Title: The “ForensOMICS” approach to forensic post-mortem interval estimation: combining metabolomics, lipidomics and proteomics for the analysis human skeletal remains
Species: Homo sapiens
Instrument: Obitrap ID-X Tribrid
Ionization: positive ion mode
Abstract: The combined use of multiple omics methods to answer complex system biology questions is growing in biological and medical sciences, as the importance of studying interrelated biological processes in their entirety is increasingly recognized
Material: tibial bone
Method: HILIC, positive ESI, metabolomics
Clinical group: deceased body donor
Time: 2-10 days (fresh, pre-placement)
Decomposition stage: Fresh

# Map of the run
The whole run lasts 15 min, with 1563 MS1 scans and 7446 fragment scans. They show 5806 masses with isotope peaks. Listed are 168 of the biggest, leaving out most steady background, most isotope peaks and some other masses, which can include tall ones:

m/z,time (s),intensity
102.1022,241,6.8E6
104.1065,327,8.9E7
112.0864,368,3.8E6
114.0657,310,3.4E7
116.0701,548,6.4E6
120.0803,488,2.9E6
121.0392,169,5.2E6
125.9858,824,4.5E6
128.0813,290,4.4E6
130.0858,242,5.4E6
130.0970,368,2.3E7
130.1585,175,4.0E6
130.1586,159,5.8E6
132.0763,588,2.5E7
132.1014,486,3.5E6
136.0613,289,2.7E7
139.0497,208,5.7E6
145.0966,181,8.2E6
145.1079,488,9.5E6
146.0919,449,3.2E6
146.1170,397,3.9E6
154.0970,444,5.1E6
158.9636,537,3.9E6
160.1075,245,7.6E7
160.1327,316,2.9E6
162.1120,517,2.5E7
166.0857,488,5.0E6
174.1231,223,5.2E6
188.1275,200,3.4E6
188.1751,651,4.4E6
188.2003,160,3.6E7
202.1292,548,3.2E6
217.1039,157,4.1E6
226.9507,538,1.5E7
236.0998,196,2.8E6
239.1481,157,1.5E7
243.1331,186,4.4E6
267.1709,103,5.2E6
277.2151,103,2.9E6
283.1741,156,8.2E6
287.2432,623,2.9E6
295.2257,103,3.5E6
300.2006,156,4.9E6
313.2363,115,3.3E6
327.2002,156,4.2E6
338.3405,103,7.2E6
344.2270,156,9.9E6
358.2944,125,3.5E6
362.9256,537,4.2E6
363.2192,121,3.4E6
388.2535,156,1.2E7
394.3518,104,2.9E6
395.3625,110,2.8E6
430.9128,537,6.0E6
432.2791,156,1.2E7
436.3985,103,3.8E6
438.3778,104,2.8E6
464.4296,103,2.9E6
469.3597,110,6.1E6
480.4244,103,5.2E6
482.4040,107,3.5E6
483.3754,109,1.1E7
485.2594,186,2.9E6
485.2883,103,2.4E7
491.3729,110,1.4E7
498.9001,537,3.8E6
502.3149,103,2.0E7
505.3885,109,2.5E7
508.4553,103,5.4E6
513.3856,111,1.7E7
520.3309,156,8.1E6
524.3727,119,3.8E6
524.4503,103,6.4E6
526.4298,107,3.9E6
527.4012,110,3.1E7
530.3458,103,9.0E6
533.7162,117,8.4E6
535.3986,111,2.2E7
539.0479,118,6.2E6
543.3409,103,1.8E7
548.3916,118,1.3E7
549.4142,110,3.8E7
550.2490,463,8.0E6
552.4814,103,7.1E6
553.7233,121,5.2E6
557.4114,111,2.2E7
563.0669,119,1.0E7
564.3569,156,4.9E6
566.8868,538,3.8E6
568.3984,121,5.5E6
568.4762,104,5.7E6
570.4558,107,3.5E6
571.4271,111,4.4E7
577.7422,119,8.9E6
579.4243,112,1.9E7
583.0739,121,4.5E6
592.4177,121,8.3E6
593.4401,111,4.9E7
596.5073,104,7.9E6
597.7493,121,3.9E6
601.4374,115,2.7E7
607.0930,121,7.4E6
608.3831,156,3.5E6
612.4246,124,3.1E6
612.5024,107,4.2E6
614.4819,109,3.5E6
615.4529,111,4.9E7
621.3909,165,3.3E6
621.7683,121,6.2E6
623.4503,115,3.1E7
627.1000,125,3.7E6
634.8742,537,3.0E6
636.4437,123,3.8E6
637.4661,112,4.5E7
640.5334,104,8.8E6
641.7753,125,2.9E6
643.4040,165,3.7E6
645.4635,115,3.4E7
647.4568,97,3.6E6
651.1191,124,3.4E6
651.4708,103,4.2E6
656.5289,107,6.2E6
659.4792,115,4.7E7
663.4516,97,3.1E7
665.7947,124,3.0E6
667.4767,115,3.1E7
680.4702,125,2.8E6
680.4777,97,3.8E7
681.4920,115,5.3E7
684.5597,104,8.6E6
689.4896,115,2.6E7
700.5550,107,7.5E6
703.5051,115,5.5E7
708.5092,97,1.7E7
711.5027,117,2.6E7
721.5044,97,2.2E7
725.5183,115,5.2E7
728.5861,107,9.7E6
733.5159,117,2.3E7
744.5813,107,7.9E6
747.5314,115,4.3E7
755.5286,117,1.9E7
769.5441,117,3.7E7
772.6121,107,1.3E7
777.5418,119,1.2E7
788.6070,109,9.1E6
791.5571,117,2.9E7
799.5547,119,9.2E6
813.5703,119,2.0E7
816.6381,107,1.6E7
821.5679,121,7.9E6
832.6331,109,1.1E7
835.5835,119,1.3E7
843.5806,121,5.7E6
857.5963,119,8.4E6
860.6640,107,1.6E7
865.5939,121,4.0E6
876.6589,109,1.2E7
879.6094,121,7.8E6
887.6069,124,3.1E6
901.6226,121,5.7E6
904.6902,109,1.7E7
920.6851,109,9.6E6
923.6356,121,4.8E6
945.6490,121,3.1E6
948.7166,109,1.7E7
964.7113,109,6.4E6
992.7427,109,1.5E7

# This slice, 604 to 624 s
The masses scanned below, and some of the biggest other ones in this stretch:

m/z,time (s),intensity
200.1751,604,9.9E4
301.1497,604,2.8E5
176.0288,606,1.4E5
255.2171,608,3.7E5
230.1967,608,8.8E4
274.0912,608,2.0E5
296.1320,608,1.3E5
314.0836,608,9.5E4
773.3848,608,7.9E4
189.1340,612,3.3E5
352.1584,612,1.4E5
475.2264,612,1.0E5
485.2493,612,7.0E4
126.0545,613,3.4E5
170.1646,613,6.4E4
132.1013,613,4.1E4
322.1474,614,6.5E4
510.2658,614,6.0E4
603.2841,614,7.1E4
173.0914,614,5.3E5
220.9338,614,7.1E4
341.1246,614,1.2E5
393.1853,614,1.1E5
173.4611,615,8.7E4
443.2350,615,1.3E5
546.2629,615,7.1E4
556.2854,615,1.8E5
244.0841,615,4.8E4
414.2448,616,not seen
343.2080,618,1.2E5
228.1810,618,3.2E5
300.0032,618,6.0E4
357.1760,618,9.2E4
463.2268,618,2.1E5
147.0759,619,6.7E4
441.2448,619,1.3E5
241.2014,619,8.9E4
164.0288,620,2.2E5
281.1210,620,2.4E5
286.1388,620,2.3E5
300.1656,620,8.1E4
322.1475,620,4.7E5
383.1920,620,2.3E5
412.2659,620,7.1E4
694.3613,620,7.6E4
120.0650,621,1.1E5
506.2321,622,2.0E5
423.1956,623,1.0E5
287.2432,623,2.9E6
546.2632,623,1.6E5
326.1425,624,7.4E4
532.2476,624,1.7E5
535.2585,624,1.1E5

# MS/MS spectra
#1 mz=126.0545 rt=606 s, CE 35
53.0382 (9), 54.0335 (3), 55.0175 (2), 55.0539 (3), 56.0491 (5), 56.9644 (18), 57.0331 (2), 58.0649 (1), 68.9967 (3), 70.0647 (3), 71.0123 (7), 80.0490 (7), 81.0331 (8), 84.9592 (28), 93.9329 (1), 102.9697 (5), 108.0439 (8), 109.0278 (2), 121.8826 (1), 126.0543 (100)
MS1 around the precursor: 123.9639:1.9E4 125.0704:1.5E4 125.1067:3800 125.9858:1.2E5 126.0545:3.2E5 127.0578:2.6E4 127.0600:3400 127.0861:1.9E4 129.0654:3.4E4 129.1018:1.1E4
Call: C6H8NO2+; most likely C6H7NO2 as [M+H]+. No structure assigned.

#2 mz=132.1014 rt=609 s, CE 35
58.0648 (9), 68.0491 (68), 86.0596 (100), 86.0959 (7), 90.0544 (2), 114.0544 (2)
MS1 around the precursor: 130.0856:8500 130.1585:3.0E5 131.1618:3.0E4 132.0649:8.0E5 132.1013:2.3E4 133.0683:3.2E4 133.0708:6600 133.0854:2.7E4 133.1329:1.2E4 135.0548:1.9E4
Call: [M+H]+ of C6H13NO2; a weak lead is Leucine, CC(C)CC(N)C(=O)O or something close to it. Likely class: Carboxylic acids and derivatives. The spectrum may be mixed.
Peaks:
  58.0648 C3H8N+ loss of C3H6O2
  68.0491 C4H6N+
  86.0596 C4H8NO+ loss of C2H6O
  86.0959 C5H12N+ loss of CH2O2

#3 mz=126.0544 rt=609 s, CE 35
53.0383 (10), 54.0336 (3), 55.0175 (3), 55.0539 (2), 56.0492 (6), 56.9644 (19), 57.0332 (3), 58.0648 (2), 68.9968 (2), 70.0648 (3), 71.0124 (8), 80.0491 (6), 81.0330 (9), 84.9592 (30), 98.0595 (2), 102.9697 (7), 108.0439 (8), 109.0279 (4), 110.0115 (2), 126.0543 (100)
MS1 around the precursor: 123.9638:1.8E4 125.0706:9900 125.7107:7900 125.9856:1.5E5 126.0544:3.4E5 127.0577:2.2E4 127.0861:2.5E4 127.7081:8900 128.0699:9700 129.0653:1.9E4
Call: C6H8NO2+; most likely C6H7NO2 as [M+H]+. No structure assigned.
Peaks:
  53.0383 C4H5+ loss of C2H3NO2
  54.0336 C3H4N+ loss of C3H4O2
  55.0175 C3H3O+ loss of C3H5NO
  55.0539 C4H7+ loss of C2HNO2
  56.0492 C3H6N+ loss of C3H2O2
  57.0332 C3H5O+ loss of C3H3NO
  68.9968 C3HO2+ loss of C3H7N
  70.0648 C4H8N+ loss of C2O2
  71.0124 C3H3O2+ loss of C3H5N
  80.0491 C5H6N+ loss of CH2O2
  81.0330 C5H5O+ loss of CH3NO
  98.0595 C5H8NO+ loss of CO
  108.0439 C6H6NO+ loss of H2O
  109.0279 C6H5O2+ loss of NH3
  126.0543 C6H8NO2+ (precursor)
Chance of each structure for C6H7NO2 [M+H]+:
  7-methyl-4H-1,4-oxazepin-5-one, CC1=CC(=O)NC=CO1 (9%)
  2-methyl-4H-1,4-oxazepin-5-one, CC1=CNC(=O)C=CO1 (6%)
  Cc1occc(=O)c1N (in silico) (4%)
  2-methyl-1,4-oxazepin-6-ol, CC1=CN=CC(O)=CO1 (3%)
  Cc1c(N)occc1=O (in silico) (3%)
  none of these (75%)

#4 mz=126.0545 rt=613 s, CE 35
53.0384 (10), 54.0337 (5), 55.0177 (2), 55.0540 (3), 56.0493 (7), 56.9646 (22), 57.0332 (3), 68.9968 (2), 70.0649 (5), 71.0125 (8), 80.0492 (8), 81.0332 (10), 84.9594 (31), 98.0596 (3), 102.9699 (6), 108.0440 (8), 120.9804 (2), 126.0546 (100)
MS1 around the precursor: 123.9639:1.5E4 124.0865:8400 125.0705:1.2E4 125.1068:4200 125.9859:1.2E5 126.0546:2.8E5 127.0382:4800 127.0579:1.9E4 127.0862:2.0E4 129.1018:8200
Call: C6H8NO2+; most likely C6H7NO2 as [M+H]+. No structure assigned.
Peaks:
  53.0384 C4H5+ loss of C2H3NO2
  54.0337 C3H4N+ loss of C3H4O2
  55.0177 C3H3O+ loss of C3H5NO
  55.0540 C4H7+ loss of C2HNO2
  56.0493 C3H6N+ loss of C3H2O2
  57.0332 C3H5O+ loss of C3H3NO
  68.9968 C3HO2+ loss of C3H7N
  70.0649 C4H8N+ loss of C2O2
  71.0125 C3H3O2+ loss of C3H5N
  80.0492 C5H6N+ loss of CH2O2
  81.0332 C5H5O+ loss of CH3NO
  98.0596 C5H8NO+ loss of CO
  108.0440 C6H6NO+ loss of H2O
  126.0546 C6H8NO2+ (precursor)
Chance of each structure for C6H7NO2 [M+H]+:
  7-methyl-4H-1,4-oxazepin-5-one, CC1=CC(=O)NC=CO1 (9%)
  2-methyl-4H-1,4-oxazepin-5-one, CC1=CNC(=O)C=CO1 (6%)
  Cc1occc(=O)c1N (in silico) (4%)
  2-methyl-1,4-oxazepin-6-ol, CC1=CN=CC(O)=CO1 (3%)
  Cc1c(N)occc1=O (in silico) (3%)
  none of these (75%)

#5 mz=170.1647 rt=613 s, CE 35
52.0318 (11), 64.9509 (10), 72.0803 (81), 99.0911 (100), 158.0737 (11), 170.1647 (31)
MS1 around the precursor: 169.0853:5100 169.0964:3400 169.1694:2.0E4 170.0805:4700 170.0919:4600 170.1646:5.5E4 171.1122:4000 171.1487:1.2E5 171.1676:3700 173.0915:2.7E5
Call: C9H20N3+; most likely C9H19N3 as [M+H]+. No structure assigned.
Peaks:
  72.0803 C4H10N+ loss of C5H10N2
  99.0911 C5H11N2+ loss of C4H9N
  170.1647 C9H20N3+ (precursor)

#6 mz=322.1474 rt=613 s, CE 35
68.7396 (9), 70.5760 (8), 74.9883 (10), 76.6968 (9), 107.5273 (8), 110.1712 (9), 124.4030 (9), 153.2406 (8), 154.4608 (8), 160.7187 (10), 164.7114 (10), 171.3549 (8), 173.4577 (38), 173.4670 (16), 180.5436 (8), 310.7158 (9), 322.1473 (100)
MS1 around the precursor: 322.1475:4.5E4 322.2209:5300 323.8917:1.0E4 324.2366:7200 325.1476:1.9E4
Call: Best ion formula, uncertain: C12H21N5NaO4+. A better scan would help confirm this.

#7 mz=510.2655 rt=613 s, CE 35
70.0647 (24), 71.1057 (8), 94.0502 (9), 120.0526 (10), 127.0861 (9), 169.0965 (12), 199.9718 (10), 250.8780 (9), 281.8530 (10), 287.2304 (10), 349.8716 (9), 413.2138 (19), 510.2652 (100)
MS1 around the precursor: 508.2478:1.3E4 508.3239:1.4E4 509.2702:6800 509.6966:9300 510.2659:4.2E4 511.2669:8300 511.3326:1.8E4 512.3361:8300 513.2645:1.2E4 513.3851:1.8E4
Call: C22H36N7O7+; most likely C22H35N7O7 as [M+H]+. No structure assigned. Likely class: Polypeptides. A better scan would help confirm this.
Peaks:
  70.0647 C4H8N+
  94.0502 C2H8NO3+
  127.0861 C6H11N2O+
  169.0965 C8H13N2O2+
  510.2652 C22H36N7O7+ (precursor)

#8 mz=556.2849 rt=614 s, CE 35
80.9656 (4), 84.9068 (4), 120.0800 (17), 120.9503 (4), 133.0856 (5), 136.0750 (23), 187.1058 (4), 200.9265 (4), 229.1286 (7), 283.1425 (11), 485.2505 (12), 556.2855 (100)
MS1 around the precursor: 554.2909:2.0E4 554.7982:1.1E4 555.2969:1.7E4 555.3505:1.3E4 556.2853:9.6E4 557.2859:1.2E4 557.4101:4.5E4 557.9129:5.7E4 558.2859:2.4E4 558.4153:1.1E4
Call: C27H38N7O6+; most likely C27H37N7O6 as [M+H]+. No structure assigned. A better scan would help confirm this.
Peaks:
  120.0800 C8H10N+
  136.0750 C8H10NO+
  229.1286 C9H17N4O3+
  283.1425 C17H19N2O2+
  556.2855 C27H38N7O6+ (precursor)
Chance of each structure for C27H37N7O6 [M+H]+:
  CC(NC(=O)C(CCCNC(=N)N)NC(=O)C(Cc1ccc(O)cc1)NC(=O)C(N)Cc1ccccc1)C(=O)O (in silico) (16%)
  none of these (84%)

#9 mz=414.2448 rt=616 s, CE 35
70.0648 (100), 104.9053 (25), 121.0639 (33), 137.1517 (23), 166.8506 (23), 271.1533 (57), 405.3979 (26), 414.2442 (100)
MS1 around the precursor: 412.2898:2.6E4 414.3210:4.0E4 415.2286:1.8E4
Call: Formula: undetermined. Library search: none.

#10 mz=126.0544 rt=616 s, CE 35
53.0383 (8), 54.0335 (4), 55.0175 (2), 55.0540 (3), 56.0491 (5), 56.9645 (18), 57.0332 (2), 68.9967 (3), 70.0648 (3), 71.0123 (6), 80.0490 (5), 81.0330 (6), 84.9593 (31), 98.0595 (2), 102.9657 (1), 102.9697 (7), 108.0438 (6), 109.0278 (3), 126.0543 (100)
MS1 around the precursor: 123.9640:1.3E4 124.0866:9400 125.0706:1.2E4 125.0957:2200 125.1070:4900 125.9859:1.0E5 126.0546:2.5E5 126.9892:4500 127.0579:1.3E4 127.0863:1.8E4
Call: C6H8NO2+; most likely C6H7NO2 as [M+H]+. No structure assigned.

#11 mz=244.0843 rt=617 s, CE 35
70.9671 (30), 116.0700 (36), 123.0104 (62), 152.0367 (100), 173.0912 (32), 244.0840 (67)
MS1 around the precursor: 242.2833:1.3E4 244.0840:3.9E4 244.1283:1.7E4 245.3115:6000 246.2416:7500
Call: Likely N-[tris(hydroxymethyl)methyl]-3-aminopropanesulfonic acid, O=S(=O)(O)CCCNC(CO)(CO)CO (C7H17NO6S, [M+H]+).
Peaks:
  116.0700 C5H10NO2+
  123.0104 C3H7O3S+
  152.0367 C4H10NO3S+ loss of C3H8O3
  244.0840 C7H18NO6S+ (precursor)
Chance of each structure for C7H17NO6S [M+H]+:
  N-[tris(hydroxymethyl)methyl]-3-aminopropanesulfonic acid, O=S(=O)(O)CCCNC(CO)(CO)CO (70%)
  none of these (30%)

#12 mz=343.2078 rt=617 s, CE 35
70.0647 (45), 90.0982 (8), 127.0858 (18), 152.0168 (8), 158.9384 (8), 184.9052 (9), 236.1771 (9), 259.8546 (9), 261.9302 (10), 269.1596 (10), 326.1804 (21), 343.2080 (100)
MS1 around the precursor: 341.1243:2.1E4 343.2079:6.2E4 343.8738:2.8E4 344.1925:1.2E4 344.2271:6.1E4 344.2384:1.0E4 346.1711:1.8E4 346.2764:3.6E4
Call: Precursor loses NH3 to 326.1804. Formula: undetermined. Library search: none.

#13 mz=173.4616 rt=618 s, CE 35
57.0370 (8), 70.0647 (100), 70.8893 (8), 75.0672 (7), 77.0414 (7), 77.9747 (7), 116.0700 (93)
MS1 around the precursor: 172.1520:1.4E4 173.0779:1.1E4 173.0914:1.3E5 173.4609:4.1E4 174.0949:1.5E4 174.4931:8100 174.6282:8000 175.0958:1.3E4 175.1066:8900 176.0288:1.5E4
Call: Formula: undetermined. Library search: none. The spectrum may be mixed.

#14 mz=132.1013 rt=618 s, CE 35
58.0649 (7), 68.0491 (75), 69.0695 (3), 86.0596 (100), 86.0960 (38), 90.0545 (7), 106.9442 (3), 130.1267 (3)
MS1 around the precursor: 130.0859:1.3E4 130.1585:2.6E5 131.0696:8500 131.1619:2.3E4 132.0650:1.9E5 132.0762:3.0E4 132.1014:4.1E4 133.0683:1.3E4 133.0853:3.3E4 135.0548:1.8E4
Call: [M+H]+ of C6H13NO2; a weak lead is Leucine, CC(C)CC(N)C(=O)O or something close to it. Likely class: Carboxylic acids and derivatives. The spectrum may be mixed.
Peaks:
  58.0649 C3H8N+ loss of C3H6O2
  68.0491 C4H6N+
  86.0596 C4H8NO+ loss of C2H6O
  86.0960 C5H12N+ loss of CH2O2
  90.0545 C3H8NO2+ loss of C3H6

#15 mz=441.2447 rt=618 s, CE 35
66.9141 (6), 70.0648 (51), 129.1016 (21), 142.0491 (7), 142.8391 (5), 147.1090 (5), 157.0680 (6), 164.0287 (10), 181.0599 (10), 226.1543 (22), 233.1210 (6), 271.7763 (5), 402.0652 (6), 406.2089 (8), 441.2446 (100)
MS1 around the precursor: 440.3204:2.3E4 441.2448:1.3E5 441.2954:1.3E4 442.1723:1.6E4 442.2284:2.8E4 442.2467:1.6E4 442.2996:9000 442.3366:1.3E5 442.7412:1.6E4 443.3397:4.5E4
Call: Formula: undetermined. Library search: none.

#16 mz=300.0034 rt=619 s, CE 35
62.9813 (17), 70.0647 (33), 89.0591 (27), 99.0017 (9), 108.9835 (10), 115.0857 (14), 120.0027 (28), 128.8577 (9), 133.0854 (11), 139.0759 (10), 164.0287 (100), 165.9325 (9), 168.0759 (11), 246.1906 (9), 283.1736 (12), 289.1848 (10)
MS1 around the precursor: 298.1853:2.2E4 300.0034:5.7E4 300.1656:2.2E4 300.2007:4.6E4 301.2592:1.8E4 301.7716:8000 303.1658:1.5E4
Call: Formula: undetermined. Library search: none. The spectrum may be mixed.

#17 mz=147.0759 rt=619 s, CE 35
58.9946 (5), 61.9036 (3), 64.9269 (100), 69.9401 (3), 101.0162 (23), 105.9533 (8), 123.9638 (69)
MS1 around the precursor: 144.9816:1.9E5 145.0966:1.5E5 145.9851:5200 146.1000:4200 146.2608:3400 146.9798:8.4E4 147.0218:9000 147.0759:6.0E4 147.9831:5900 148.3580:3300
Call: Best ion formula, uncertain: C5H11N2O3+. The call may need more than this one scan. Much of the strong signal is not assigned to this ion. The spectrum may be mixed.

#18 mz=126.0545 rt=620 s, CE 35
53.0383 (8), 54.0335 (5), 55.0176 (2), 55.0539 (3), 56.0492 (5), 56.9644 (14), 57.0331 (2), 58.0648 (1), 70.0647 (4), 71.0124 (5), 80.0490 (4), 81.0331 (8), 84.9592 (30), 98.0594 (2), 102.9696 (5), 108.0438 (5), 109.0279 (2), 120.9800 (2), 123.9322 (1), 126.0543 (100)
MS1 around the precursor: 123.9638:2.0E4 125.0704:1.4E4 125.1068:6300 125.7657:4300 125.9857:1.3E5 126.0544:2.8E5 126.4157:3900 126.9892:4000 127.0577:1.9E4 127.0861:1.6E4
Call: C6H8NO2+; most likely C6H7NO2 as [M+H]+. No structure assigned.

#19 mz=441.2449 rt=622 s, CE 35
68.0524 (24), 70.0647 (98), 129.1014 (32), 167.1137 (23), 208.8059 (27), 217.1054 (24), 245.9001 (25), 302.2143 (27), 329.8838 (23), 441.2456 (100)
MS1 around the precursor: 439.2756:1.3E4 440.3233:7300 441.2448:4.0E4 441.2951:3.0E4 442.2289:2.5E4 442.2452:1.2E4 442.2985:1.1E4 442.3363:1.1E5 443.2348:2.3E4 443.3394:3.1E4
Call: Formula: undetermined. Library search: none.

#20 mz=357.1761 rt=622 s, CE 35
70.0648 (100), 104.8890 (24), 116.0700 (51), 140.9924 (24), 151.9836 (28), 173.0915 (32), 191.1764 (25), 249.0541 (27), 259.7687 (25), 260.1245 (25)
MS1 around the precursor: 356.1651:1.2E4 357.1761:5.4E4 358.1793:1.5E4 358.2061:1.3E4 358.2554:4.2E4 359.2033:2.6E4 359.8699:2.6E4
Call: C15H25N4O6+; most likely C15H24N4O6 as [M+H]+. No structure assigned.
Peaks:
  70.0648 C4H8N+
  116.0700 C5H10NO2+
  140.9924 C4HN2O4+
  173.0915 C7H13N2O3+
Chance of each structure for C15H24N4O6 [M+H]+:
  O=C(NC(CO)C(=O)NCC(=O)N1CCCC1C(=O)O)C1CCCN1 (in silico) (14%)
  O=C(CNC(=O)C1CCCN1)NC(CO)C(=O)N1CCCC1C(=O)O (in silico) (3%)
  none of these (83%)

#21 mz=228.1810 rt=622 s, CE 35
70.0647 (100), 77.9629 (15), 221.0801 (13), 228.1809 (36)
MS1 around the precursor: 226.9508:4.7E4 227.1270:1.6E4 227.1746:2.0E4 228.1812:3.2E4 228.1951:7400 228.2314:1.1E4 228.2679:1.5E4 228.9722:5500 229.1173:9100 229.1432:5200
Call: C10H22N5O+; most likely C10H21N5O as [M+H]+. No structure assigned. Likely class: Carboxylic acids and derivatives. A better scan would help confirm this. The spectrum may be mixed.
Peaks:
  70.0647 C4H8N+
  228.1809 C10H22N5O+ (precursor)
Chance of each structure for C10H21N5O [M+H]+:
  N=C(N)NCCCCNC(=O)C1CCCN1 (in silico) (14%)
  none of these (86%)

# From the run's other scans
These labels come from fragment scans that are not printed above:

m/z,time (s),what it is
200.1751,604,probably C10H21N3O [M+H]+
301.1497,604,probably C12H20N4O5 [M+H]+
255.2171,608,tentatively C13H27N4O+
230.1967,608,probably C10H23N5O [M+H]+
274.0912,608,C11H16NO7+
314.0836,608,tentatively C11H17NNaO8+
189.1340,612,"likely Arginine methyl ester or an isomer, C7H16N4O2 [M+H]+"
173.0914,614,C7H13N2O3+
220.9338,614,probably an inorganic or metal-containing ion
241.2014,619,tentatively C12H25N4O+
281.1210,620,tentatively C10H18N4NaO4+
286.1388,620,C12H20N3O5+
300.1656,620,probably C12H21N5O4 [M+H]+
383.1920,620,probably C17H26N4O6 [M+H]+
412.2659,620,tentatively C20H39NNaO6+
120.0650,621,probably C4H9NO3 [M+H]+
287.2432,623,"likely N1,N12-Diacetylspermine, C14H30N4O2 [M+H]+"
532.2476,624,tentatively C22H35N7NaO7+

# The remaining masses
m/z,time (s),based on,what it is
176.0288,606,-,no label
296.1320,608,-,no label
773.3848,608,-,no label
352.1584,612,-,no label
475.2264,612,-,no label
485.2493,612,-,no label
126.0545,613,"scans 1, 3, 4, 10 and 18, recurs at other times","probably C6H7NO2 [M+H]+ (perhaps background, or a peak's tail)"
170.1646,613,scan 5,probably C9H19N3 [M+H]+
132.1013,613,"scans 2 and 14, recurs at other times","tentatively Leucine or an isomer, C6H13NO2 [M+H]+ (the spectrum may be mixed) (perhaps background, or a peak's tail)"
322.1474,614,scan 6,tentatively C12H21N5NaO4+
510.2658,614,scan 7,probably C22H35N7O7 [M+H]+
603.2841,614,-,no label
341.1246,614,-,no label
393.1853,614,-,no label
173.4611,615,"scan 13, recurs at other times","no label (perhaps background, or a peak's tail)"
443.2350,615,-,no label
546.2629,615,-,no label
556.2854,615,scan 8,probably C27H37N7O6 [M+H]+
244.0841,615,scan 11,"likely N-[tris(hydroxymethyl)methyl]-3-aminopropanesulfonic acid, C7H17NO6S [M+H]+"
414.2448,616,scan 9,no label
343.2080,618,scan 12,no label
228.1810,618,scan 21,probably C10H21N5O [M+H]+ (the spectrum may be mixed)
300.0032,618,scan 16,no label
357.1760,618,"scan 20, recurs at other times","probably C15H24N4O6 [M+H]+ (perhaps background, or a peak's tail)"
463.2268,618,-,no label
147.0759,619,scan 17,tentatively C5H11N2O3+ (the spectrum may be mixed)
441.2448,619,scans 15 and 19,no label
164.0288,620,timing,probably [M+2Na-H]+ of the molecule that gives 120.0650 (C4H9NO3)
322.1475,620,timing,probably [M+Na]+ of the molecule that gives 300.1656 (C12H21N5O4)
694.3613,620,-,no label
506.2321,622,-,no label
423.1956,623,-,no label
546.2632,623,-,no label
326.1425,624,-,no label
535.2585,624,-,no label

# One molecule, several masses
- At 620 s, 2 masses probably come from one molecule, C12H21N5O4: 300.1656 [M+H]+ and 322.1475 [M+Na]+.
- At 621 s, 2 masses probably come from one molecule, C4H9NO3: 120.0650 [M+H]+ and 164.0288 [M+2Na-H]+.